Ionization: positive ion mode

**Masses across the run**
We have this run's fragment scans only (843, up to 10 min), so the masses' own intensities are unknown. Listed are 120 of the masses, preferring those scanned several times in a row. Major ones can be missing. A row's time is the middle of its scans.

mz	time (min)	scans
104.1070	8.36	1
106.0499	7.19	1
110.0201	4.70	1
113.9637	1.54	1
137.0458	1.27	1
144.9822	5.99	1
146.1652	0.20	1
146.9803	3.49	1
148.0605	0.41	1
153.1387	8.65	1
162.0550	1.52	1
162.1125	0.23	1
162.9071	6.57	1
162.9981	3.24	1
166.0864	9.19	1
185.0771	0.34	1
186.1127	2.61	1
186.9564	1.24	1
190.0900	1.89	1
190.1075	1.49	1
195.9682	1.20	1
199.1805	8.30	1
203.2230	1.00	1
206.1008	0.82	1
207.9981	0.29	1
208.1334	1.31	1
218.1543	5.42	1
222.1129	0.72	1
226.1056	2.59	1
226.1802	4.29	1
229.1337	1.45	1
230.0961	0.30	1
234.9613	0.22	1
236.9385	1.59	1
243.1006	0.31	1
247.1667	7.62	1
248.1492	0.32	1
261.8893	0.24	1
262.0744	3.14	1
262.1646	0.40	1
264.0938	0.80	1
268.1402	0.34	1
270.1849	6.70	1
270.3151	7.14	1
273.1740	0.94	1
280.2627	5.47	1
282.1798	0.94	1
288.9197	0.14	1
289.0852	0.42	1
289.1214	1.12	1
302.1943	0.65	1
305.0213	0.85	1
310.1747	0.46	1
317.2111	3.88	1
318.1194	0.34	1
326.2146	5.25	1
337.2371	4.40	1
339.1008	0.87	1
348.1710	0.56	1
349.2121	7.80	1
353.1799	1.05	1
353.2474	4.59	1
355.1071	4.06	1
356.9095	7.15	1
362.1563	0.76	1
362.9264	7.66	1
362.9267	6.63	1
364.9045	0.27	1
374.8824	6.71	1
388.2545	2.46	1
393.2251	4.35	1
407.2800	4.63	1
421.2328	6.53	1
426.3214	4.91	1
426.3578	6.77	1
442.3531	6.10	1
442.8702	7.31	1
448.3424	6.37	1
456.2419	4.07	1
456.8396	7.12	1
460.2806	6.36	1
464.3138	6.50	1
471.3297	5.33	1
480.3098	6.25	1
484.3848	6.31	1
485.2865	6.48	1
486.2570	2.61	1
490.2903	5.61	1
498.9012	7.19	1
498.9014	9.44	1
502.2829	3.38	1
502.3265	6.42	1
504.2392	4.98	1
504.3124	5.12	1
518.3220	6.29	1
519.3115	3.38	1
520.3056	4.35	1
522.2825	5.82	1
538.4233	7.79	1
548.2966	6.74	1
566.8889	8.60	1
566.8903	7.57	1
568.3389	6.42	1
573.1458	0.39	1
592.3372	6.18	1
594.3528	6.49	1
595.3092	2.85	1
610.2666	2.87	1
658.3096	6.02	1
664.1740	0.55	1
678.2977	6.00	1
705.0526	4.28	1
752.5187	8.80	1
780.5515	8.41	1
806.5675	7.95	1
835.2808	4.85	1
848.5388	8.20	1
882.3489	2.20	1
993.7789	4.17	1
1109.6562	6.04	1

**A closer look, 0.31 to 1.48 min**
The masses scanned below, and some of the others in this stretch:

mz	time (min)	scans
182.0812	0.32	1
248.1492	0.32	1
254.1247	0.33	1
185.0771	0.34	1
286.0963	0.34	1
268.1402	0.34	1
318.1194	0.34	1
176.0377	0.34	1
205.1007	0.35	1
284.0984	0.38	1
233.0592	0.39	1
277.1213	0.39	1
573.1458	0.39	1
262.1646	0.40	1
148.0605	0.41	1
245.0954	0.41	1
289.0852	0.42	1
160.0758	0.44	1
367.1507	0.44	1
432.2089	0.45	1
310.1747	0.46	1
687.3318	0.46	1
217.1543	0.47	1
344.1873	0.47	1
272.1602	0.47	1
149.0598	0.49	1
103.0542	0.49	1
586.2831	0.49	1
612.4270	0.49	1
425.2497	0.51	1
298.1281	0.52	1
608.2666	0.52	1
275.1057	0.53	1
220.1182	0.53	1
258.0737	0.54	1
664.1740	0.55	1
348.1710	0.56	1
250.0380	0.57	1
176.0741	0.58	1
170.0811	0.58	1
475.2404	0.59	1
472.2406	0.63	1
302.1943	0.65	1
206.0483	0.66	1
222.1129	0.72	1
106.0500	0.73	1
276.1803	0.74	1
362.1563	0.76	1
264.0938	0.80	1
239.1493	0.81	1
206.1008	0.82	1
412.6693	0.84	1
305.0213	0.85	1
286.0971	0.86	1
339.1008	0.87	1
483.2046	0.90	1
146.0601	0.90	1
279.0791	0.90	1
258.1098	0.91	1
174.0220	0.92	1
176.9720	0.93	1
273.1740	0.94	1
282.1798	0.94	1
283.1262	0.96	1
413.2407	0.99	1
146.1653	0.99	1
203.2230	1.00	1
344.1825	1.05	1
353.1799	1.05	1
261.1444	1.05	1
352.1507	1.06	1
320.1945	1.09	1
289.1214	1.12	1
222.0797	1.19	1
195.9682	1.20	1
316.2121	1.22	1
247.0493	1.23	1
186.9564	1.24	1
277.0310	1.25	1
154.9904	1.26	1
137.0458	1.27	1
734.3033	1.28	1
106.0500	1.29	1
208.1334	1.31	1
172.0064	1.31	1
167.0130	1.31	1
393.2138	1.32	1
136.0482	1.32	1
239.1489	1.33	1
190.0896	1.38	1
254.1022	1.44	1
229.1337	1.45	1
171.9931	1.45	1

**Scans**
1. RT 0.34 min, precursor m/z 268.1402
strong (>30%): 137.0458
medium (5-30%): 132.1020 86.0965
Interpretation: Ion C11H18N5O3+, likely [M+H]+ of C11H17N5O3; structure open. (p = 0.90). Likely class: Carboxylic acids and derivatives.
Fragment ions:
86.0965 C5H12N+
132.1020 C6H14NO2+
137.0458 C5H5N4O+

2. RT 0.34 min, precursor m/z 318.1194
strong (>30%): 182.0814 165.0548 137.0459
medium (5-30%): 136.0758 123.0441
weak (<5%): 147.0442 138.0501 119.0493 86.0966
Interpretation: Candidate ion formulas, none certain: C14H24NO3S2+ 0.51; C14H16N5O4+ 0.47. If right, neutral C14H23NO3S2, [M+H]+. Under C14H24NO3S2+: fragments: 182.0814 C9H12NO3+, 165.0548 C9H9O3+, 147.0442 C9H7O2+, 137.0459 C5H13S2+, 136.0758 C8H10NO+, 123.0441 C7H7O2+.

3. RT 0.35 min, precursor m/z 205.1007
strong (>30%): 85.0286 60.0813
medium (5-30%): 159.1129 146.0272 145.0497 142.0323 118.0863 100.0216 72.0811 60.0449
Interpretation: Mass differences fit C3H9N to 146.0272. Candidate ion formulas, none certain: C8H17N2O2S+ 0.54. If right, neutral C8H16N2O2S, [M+H]+. Under C8H17N2O2S+: fragment formulas: 159.1129 C7H15N2O2+, 146.0272 C5H8NO2S+, 142.0323 C6H8NOS+, 118.0863 C5H12NO2+, 100.0216 C4H6NS+, 85.0286 C4H5O2+, 72.0811 C4H10N+, 60.0813 C3H10N+, 60.0449 C2H6NO+.

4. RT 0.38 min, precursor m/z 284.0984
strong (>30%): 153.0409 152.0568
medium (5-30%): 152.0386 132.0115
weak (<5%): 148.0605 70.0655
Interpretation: Tentatively Guanosine, Nc1nc2c(ncn2C2OC(CO)C(O)C2O)c(=O)[nH]1 (C10H13N5O5, [M+H]+). (p = 0.65). Likely class: Purine nucleosides.
Fragment ions:
70.0655 C4H8N+
152.0568 C5H6N5O+
153.0409 C5H5N4O2+
Candidates for C10H13N5O5 [M+H]+, with the chance of each:
0.65 Guanosine, Nc1nc2c(ncn2C2OC(CO)C(O)C2O)c(=O)[nH]1
0.35 none of these

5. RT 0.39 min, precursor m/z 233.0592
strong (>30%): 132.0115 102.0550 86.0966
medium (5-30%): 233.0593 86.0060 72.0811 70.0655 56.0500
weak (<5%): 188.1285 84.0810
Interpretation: Ion formula probably C8H13N2O4S+. (p = 0.54).
Fragment ions:
56.0500 C3H6N+
70.0655 C4H8N+
72.0811 C4H10N+
84.0810 C5H10N+
86.0060 C3H4NS+
86.0966 C5H12N+
102.0550 C4H8NO2+
132.0115 C4H6NO2S+
233.0593 C8H13N2O4S+ precursor
Candidates for C8H12N2O4S [M+H]+, with the chance of each:
0.11 NC(CCOC(=O)C1CSC=N1)C(=O)O (in silico)
0.89 none of these

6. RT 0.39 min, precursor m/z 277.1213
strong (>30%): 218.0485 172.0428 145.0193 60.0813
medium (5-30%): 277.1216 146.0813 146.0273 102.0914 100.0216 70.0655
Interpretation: Mass differences fit C3H9N to 218.0485. Candidate ion formulas, none certain: C11H21N2O4S+ 0.63. If right, neutral C11H20N2O4S, [M+H]+. Under C11H21N2O4S+: fragment formulas: 218.0485 C8H12NO4S+, 172.0428 C7H10NO2S+, 146.0813 C6H12NO3+, 146.0273 C5H8NO2S+, 102.0914 C5H12NO+, 100.0216 C4H6NS+, 70.0655 C4H8N+, 60.0813 C3H10N+.

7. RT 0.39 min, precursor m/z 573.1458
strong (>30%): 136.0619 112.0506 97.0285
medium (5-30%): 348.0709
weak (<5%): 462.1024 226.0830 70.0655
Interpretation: Tentatively Nc1ccn(C2OC(CO)C(O)C2OP(=O)(O)OCC2OC(n3cnc4c(N)ncnc43)C(O)C2O)c(=O)n1 or a related isomer (C19H25N8O11P, [M+H]+). (p = 0.53). Likely class: Pyrimidine nucleotides.
Fragment ions:
97.0285 C5H5O2+
112.0506 C4H6N3O+
136.0619 C5H6N5+

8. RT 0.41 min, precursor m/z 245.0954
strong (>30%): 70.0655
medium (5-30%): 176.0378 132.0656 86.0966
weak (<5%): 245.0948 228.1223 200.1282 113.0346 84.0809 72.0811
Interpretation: Ion formula probably C10H17N2O3S+. (p = 0.65).
Fragment ions:
70.0655 C4H8N+
86.0966 C5H12N+
132.0656 C5H10NO3+
176.0378 C6H10NO3S+
245.0948 C10H17N2O3S+ precursor
Candidates, with the chance of each:
0.07 Cyclo(L-Pro-OMet), C[S+]([O-])CCC1NC(=O)C2CCCN2C1=O as [M+H]+
0.05 CS(=O)CCC(NC(=O)C1CCCN1)C(=O)O as [M+H-H2O]+ (in silico)
0.88 none of these

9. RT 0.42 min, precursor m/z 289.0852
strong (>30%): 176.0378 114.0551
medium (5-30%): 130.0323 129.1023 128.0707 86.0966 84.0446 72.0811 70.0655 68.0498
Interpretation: Ion C11H17N2O5S+, likely [M+H]+ of C11H16N2O5S; structure open. (p = 0.80). Likely class: Carboxylic acids and derivatives.
Fragment ions:
68.0498 C4H6N+
70.0655 C4H8N+
72.0811 C4H10N+
84.0446 C4H6NO+
86.0966 C5H12N+
114.0551 C5H8NO2+
128.0707 C6H10NO2+
129.1023 C6H13N2O+
130.0323 C5H8NOS+
176.0378 C6H10NO3S+

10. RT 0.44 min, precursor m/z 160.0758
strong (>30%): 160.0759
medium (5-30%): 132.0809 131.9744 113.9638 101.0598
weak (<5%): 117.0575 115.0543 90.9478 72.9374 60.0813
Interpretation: Composition C10H10NO+; not identified further.

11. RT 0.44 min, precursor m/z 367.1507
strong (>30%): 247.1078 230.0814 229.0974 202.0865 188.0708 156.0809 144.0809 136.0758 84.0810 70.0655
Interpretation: Candidate ion formulas, none certain: C17H23N2O7+ 0.73. If right, neutral C17H22N2O7, [M+H]+. Under C17H23N2O7+: assigned ions: 247.1078 C13H15N2O3+, 230.0814 C13H12NO3+, 229.0974 C13H13N2O2+, 202.0865 C12H12NO2+, 188.0708 C11H10NO2+, 156.0809 C11H10N+, 144.0809 C10H10N+, 136.0758 C8H10NO+, 84.0810 C5H10N+, 70.0655 C4H8N+.

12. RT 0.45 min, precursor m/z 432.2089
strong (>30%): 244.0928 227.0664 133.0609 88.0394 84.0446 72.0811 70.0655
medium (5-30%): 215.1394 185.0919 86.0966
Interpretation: Ion C17H30N5O8+, likely [M+H]+ of C17H29N5O8; structure open. (p = 0.86).
Fragment ions:
70.0655 C4H8N+
72.0811 C4H10N+
84.0446 C4H6NO+
86.0966 C5H12N+
88.0394 C3H6NO2+
133.0609 C4H9N2O3+
185.0919 C8H13N2O3+
215.1394 C10H19N2O3+
227.0664 C9H11N2O5+
244.0928 C9H14N3O5+
Candidates for C17H29N5O8 [M+H]+, with the chance of each:
0.15 CC(NC(=O)C(CCC(N)=O)NC(=O)C(N)CC(=O)O)C(=O)NC(C(=O)O)C(C)C (in silico)
0.85 none of these

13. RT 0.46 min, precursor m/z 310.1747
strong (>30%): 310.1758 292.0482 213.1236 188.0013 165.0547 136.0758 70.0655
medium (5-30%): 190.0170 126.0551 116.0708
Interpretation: Likely Pro-Pro-Pro, O=C(O)C1CCCN1C(=O)C1CCCN1C(=O)C1CCCN1 or a close isomer (C15H23N3O4, [M+H]+). (p = 0.72). Likely class: Polypeptides.
Fragment ions:
70.0655 C4H8N+
116.0708 C5H10NO2+
126.0551 C6H8NO2+
136.0758 C8H10NO+
165.0547 C9H9O3+
213.1236 C10H17N2O3+
310.1758 C15H24N3O4+ precursor

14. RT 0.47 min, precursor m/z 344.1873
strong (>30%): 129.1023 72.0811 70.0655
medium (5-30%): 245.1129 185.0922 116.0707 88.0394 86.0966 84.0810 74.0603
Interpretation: Fragments with one fitting formula: 129.1023 C6H13N2O+, 116.0707 C5H10NO2+, 88.0394 C3H6NO2+, 86.0966 C5H12N+, 84.0810 C5H10N+, 74.0603 C3H8NO+, 72.0811 C4H10N+, 70.0655 C4H8N+. Often a marker: 86.0966 (leucine or isoleucine immonium), 84.0810 (lysine or pipecolate immonium), 70.0655 (proline immonium); isomers are possible.

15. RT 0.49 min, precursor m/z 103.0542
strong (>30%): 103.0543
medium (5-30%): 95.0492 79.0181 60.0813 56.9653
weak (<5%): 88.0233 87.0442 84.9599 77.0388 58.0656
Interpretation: Ion formula probably C8H7+. Possibly formed in the source.

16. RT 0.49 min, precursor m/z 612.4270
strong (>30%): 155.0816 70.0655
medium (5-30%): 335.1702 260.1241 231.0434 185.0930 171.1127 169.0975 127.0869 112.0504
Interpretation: Fragments with one fitting formula: 169.0975 C8H13N2O2+, 155.0816 C7H11N2O2+, 127.0869 C6H11N2O+, 112.0504 C4H6N3O+, 70.0655 C4H8N+. Often a marker: 70.0655 (proline immonium); isomers are possible.

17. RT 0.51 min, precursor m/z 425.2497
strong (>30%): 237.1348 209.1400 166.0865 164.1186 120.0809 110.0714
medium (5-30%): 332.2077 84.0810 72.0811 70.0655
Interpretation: Fragments with one fitting formula: 164.1186 C9H14N3+, 120.0809 C8H10N+, 110.0714 C5H8N3+, 84.0810 C5H10N+, 72.0811 C4H10N+, 70.0655 C4H8N+. Often a marker: 120.0809 (phenylalanine immonium), 110.0714 (histidine immonium), 70.0655 (proline immonium); isomers are possible.

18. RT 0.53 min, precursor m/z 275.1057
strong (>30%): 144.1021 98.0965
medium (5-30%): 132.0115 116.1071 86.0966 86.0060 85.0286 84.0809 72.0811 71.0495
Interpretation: Ion formula probably C11H19N2O4S+. This ion alone may not settle the call. (p = 0.65).
Fragment ions:
71.0495 C4H7O+
72.0811 C4H10N+
84.0809 C5H10N+
85.0286 C4H5O2+
86.0060 C3H4NS+
86.0966 C5H12N+
98.0965 C6H12N+
116.1071 C6H14NO+
132.0115 C4H6NO2S+
144.1021 C7H14NO2+

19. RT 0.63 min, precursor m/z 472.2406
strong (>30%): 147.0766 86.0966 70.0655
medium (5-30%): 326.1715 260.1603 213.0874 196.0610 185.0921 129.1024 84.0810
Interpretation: Ion C20H34N5O8+, likely [M+H]+ of C20H33N5O8; structure open. (p = 0.99).
Fragment ions:
70.0655 C4H8N+
84.0810 C5H10N+
86.0966 C5H12N+
129.1024 C6H13N2O+
147.0766 C5H11N2O3+
185.0921 C8H13N2O3+
213.0874 C9H13N2O4+
260.1603 C11H22N3O4+
326.1715 C15H24N3O5+
Candidates for C20H33N5O8 [M+H]+, with the chance of each:
0.11 CCC(C)C(NC(=O)C1CCCN1C(=O)C(N)CC(=O)O)C(=O)NC(CCC(N)=O)C(=O)O (in silico)
0.89 none of these

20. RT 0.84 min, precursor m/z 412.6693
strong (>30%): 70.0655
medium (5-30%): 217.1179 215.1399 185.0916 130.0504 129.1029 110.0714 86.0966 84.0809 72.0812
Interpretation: Fragments with one fitting formula: 130.0504 C5H8NO3+, 129.1029 C6H13N2O+, 110.0714 C5H8N3+, 86.0966 C5H12N+, 84.0809 C5H10N+, 72.0812 C4H10N+, 70.0655 C4H8N+. Often a marker: 84.0809 (lysine or pipecolate immonium), 70.0655 (proline immonium); isomers are possible.

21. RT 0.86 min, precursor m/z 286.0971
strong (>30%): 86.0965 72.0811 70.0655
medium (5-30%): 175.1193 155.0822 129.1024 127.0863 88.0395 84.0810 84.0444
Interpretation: Candidate ion formulas, none certain: C10H16N5O3S+ 0.59; C18H12N3O+ 0.41. If right, neutral C10H15N5O3S, [M+H]+. Under C10H16N5O3S+: peaks explained: 155.0822 C7H11N2O2+, 129.1024 C6H13N2O+, 127.0863 C6H11N2O+, 88.0395 C3H6NO2+, 86.0965 C5H12N+, 84.0810 C5H10N+, 84.0444 C4H6NO+, 72.0811 C4H10N+, 70.0655 C4H8N+.

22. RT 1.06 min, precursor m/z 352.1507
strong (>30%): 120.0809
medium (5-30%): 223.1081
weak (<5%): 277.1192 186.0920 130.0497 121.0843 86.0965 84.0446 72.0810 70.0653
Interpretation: Ion C16H22N3O6+, likely [M+H]+ of C16H21N3O6; structure open. (p = 0.99). Likely class: Carboxylic acids and derivatives.
Fragment ions:
70.0653 C4H8N+
84.0446 C4H6NO+
120.0809 C8H10N+
223.1081 C11H15N2O3+
277.1192 C14H17N2O4+
Candidates for C16H21N3O6 [M+H]+, with the chance of each:
0.20 NC(CCC(=O)NC(Cc1ccccc1)C(=O)NCC(=O)O)C(=O)O (in silico)
0.04 Glu-Phe-Gly, NC(CCC(=O)O)C(=O)NC(Cc1ccccc1)C(=O)NCC(=O)O
0.03 Gly-Phe-Glu, NCC(=O)NC(Cc1ccccc1)C(=O)NC(CCC(=O)O)C(=O)O
0.73 none of these

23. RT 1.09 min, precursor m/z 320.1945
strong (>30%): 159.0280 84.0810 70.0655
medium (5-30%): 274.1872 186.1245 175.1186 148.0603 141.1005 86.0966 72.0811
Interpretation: Fragments with one fitting formula: 86.0966 C5H12N+, 84.0810 C5H10N+, 72.0811 C4H10N+, 70.0655 C4H8N+. Often a marker: 86.0966 (leucine or isoleucine immonium), 84.0810 (lysine or pipecolate immonium), 70.0655 (proline immonium); isomers are possible.

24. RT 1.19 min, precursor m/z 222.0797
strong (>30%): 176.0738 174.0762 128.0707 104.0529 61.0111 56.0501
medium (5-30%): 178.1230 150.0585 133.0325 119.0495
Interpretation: Likely N-lactoyl-Methionine, CSCCC(NC(=O)C(C)O)C(=O)O (C8H15NO4S, [M+H]+). (p = 0.76). Likely class: Carboxylic acids and derivatives.
Fragment ions:
56.0501 C3H6N+
61.0111 C2H5S+
104.0529 C4H10NS+
119.0495 C8H7O+
128.0707 C6H10NO2+
133.0325 C5H9O2S+ from *C(CCSC)C(=O)O
150.0585 C5H12NO2S+ from *NC(CCSC)C(=O)O
174.0762 C7H12NO4+
176.0738 C7H14NO2S+
Candidates for C8H15NO4S [M+H]+, with the chance of each:
0.76 N-lactoyl-Methionine, CSCCC(NC(=O)C(C)O)C(=O)O
0.24 none of these

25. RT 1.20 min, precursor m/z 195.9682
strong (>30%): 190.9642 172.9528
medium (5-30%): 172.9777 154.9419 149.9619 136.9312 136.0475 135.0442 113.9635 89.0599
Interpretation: Likely inorganic or metal-containing ion. (p = 0.80)

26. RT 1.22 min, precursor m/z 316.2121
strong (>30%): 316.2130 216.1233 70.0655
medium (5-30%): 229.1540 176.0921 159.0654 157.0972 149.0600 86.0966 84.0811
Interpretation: Tentatively COC(=O)CCC(=O)OCCN1C(C)(C)CC(O)CC1(C)C (C16H29NO5, [M+H]+). (p = 0.52).
Fragment ions:
70.0655 C4H8N+
84.0811 C5H10N+
86.0966 C5H12N+
149.0600 C9H9O2+
159.0654 C7H11O4+
176.0921 C7H14NO4+
216.1233 C10H18NO4+
316.2130 C16H30NO5+ precursor
Candidates for C16H29NO5 [M+H]+, with the chance of each:
0.52 COC(=O)CCC(=O)OCCN1C(C)(C)CC(O)CC1(C)C
0.04 C=C(CC(=O)OC)OOCCN1C(C)(C)CC(O)CC1(C)C
0.44 none of these

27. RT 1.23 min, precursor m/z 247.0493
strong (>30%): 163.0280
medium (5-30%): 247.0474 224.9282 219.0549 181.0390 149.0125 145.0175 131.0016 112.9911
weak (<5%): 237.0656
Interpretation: Likely metal adduct ion. (p = 0.93)

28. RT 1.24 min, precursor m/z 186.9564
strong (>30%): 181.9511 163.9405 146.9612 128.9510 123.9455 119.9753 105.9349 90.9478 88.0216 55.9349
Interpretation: Likely inorganic or metal-containing ion. (p = 0.80)

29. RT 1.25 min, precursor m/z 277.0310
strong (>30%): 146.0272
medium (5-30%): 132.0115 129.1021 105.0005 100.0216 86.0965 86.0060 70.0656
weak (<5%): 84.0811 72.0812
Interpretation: Ion C9H13N2O4S2+, likely [M+H]+ of C9H12N2O4S2; structure open. (p = 0.80). Likely class: Carboxylic acids and derivatives.
Fragment ions:
70.0656 C4H8N+
86.0060 C3H4NS+
100.0216 C4H6NS+
105.0005 C3H5O2S+
129.1021 C6H13N2O+
132.0115 C4H6NO2S+
146.0272 C5H8NO2S+
Candidates for C9H12N2O4S2 [M+H]+, with the chance of each:
0.07 O=C(O)C1CSC(CC2NC(C(=O)O)CS2)=N1 (in silico)
0.03 O=C(O)C1CSC(N2CCC(=S)C2C(=O)O)N1
0.90 none of these

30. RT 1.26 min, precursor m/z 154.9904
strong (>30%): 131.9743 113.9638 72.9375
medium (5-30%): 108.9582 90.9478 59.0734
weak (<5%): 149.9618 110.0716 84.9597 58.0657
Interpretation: Likely inorganic or metal-containing ion. (p = 0.80)

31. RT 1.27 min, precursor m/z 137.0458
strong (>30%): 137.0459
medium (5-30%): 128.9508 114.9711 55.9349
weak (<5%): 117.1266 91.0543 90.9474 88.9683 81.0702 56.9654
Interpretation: Ion formula probably C5H5N4O+. The call may need more than this one scan.

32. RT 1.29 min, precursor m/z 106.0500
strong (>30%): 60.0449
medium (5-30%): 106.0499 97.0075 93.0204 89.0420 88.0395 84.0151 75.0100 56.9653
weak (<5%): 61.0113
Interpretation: Tentatively SERINE, NC(CO)C(=O)O (C3H7NO3, [M+H]+). (p = 0.57). Likely class: Carboxylic acids and derivatives.
Fragment ions:
60.0449 C2H6NO+
88.0395 C3H6NO2+
106.0499 C3H8NO3+ precursor
Candidates for C3H7NO3 [M+H]+, with the chance of each:
0.57 SERINE, NC(CO)C(=O)O
0.05 Isoserine, NCC(O)C(=O)O
0.04 [(1S)-1-carboxyethyl]-oxidoazanium, CC([NH2+][O-])C(=O)O
0.34 none of these

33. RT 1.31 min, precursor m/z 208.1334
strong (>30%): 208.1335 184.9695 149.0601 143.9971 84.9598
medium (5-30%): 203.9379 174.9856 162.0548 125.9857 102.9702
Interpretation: Ion formula probably C12H18NO2+. Much of the strong signal is not assigned to this ion.

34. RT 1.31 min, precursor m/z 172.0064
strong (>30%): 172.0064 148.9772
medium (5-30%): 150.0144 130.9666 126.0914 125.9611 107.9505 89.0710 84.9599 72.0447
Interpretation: Likely inorganic or metal-containing ion. A better scan would help confirm this. (p = 0.78)

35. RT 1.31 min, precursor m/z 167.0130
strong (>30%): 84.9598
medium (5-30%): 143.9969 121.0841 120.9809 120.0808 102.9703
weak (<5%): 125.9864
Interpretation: Probably not a sample metabolite as such: calcium adduct ion, CaC5H7N2O2+. (p = 0.86)

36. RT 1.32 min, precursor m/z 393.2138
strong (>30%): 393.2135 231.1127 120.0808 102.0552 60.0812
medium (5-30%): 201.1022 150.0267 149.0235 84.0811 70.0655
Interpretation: Fragments with one fitting formula: 120.0808 C8H10N+, 102.0552 C4H8NO2+, 84.0811 C5H10N+, 70.0655 C4H8N+, 60.0812 C3H10N+. Often a marker: 120.0808 (phenylalanine immonium), 84.0811 (lysine or pipecolate immonium), 70.0655 (proline immonium); isomers are possible. Candidate ion formulas, none certain: C19H29N4O5+ 0.12.

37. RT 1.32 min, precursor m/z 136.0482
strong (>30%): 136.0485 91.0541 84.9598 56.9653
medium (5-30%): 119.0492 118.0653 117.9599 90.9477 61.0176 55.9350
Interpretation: Likely inorganic or metal-containing ion. A better scan would help confirm this. (p = 0.78)

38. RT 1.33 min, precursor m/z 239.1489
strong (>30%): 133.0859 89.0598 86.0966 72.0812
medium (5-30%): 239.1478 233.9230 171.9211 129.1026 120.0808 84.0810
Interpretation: Fragments with one fitting formula: 133.0859 C6H13O3+, 129.1026 C6H13N2O+, 120.0808 C8H10N+, 89.0598 C4H9O2+, 86.0966 C5H12N+, 84.0810 C5H10N+, 72.0812 C4H10N+. Often a marker: 133.0859 (polyethylene glycol unit), 89.0598 (polyethylene glycol unit), 86.0966 (leucine or isoleucine immonium); isomers are possible.

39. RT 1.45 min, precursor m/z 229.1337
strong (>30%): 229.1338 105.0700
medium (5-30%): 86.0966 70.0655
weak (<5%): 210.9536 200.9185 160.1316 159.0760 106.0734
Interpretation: Ion formula probably C14H17N2O+. (p = 0.53).
Fragment ions:
70.0655 C4H8N+
86.0966 C5H12N+
105.0700 C8H9+
229.1338 C14H17N2O+ precursor

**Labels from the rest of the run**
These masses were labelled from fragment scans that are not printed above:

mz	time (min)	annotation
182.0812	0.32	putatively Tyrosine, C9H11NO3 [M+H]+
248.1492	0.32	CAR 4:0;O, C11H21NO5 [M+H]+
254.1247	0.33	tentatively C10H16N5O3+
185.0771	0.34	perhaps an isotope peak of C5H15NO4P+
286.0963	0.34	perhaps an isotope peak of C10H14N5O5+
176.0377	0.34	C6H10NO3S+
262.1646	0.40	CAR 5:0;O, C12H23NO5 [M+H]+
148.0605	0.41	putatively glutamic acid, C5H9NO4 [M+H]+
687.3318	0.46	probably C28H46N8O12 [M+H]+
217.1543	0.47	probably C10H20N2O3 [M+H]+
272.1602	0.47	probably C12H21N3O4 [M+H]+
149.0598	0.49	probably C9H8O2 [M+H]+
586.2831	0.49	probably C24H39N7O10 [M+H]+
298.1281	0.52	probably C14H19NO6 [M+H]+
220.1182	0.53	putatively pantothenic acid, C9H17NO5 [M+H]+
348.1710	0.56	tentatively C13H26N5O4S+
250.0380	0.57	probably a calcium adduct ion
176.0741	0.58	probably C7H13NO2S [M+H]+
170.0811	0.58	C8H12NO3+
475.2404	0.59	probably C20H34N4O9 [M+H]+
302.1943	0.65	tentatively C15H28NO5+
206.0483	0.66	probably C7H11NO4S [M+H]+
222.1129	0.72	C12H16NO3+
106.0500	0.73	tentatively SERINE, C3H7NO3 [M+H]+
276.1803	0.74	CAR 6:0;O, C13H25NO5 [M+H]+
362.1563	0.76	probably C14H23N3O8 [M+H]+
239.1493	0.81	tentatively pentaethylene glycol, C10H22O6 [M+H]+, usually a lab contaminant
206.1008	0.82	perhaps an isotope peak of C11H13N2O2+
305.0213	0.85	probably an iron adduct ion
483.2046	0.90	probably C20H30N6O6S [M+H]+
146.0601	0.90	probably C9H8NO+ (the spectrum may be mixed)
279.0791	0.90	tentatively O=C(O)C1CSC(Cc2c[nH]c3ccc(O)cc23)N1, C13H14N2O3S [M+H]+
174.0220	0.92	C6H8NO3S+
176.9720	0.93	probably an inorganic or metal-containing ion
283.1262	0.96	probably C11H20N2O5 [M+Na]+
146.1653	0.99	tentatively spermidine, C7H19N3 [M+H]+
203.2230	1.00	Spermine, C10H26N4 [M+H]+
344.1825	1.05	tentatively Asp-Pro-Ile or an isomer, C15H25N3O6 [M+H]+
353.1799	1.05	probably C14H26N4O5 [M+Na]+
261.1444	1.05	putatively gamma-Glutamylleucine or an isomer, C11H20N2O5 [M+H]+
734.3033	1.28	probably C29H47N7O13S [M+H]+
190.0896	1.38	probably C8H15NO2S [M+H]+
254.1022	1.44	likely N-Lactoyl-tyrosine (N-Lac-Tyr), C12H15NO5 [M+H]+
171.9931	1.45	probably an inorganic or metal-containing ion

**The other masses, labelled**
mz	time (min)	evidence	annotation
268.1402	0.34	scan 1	probably C11H17N5O3 [M+H]+
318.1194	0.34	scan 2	unknown
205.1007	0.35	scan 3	unknown
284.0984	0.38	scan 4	tentatively Guanosine, C10H13N5O5 [M+H]+
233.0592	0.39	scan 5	tentatively C8H13N2O4S+
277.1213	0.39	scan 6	unknown
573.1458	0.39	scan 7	tentatively Nc1ccn(C2OC(CO)C(O)C2OP(=O)(O)OCC2OC(n3cnc4c(N)ncnc43)C(O)C2O)c(=O)n1 or an isomer, C19H25N8O11P [M+H]+
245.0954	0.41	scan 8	tentatively C10H17N2O3S+
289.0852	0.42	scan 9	probably C11H16N2O5S [M+H]+
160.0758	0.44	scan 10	probably C10H10NO+
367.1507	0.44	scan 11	unknown
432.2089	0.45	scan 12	probably C17H29N5O8 [M+H]+
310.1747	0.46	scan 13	likely Pro-Pro-Pro or an isomer, C15H23N3O4 [M+H]+
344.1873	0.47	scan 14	unknown
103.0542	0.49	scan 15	tentatively C8H7+
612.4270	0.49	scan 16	unknown
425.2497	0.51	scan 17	unknown
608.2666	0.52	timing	probably [M+Na]+ of the molecule that gives 586.2831 (C24H39N7O10)
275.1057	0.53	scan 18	tentatively C11H19N2O4S+
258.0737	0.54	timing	probably [M+K]+ of the molecule that gives 220.1182 (putatively pantothenic acid)
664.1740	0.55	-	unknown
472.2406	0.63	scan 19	probably C20H33N5O8 [M+H]+
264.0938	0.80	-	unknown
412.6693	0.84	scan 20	unknown
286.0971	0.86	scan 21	unknown
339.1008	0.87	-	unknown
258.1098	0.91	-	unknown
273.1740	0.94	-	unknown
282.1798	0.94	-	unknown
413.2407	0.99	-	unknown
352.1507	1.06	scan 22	probably C16H21N3O6 [M+H]+
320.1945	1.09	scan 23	unknown
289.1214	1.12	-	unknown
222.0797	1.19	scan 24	likely N-lactoyl-Methionine, C8H15NO4S [M+H]+
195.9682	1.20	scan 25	probably an inorganic or metal-containing ion
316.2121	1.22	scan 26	tentatively COC(=O)CCC(=O)OCCN1C(C)(C)CC(O)CC1(C)C, C16H29NO5 [M+H]+, usually a lab contaminant
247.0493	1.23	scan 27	probably a metal adduct ion
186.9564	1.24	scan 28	probably an inorganic or metal-containing ion
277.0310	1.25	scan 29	probably C9H12N2O4S2 [M+H]+
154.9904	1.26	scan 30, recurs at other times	probably an inorganic or metal-containing ion (perhaps background, or a peak's tail)
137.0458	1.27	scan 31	tentatively C5H5N4O+
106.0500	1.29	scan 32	tentatively SERINE, C3H7NO3 [M+H]+
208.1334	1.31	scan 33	tentatively C12H18NO2+ (the spectrum may be mixed)
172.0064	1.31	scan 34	probably an inorganic or metal-containing ion
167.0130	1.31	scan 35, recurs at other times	probably a calcium adduct ion (perhaps background, or a peak's tail)
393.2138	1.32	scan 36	unknown
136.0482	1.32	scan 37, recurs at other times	probably an inorganic or metal-containing ion (perhaps background, or a peak's tail)
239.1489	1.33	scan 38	unknown
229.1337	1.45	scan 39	tentatively C14H17N2O+

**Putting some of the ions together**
- At 0.49 min, 2 masses probably come from one molecule, C24H39N7O10: 586.2831 [M+H]+ and 608.2666 [M+Na]+.
- At 0.53 min, 2 masses probably come from one molecule, putatively pantothenic acid (C9H17NO5): 220.1182 [M+H]+ and 258.0737 [M+K]+.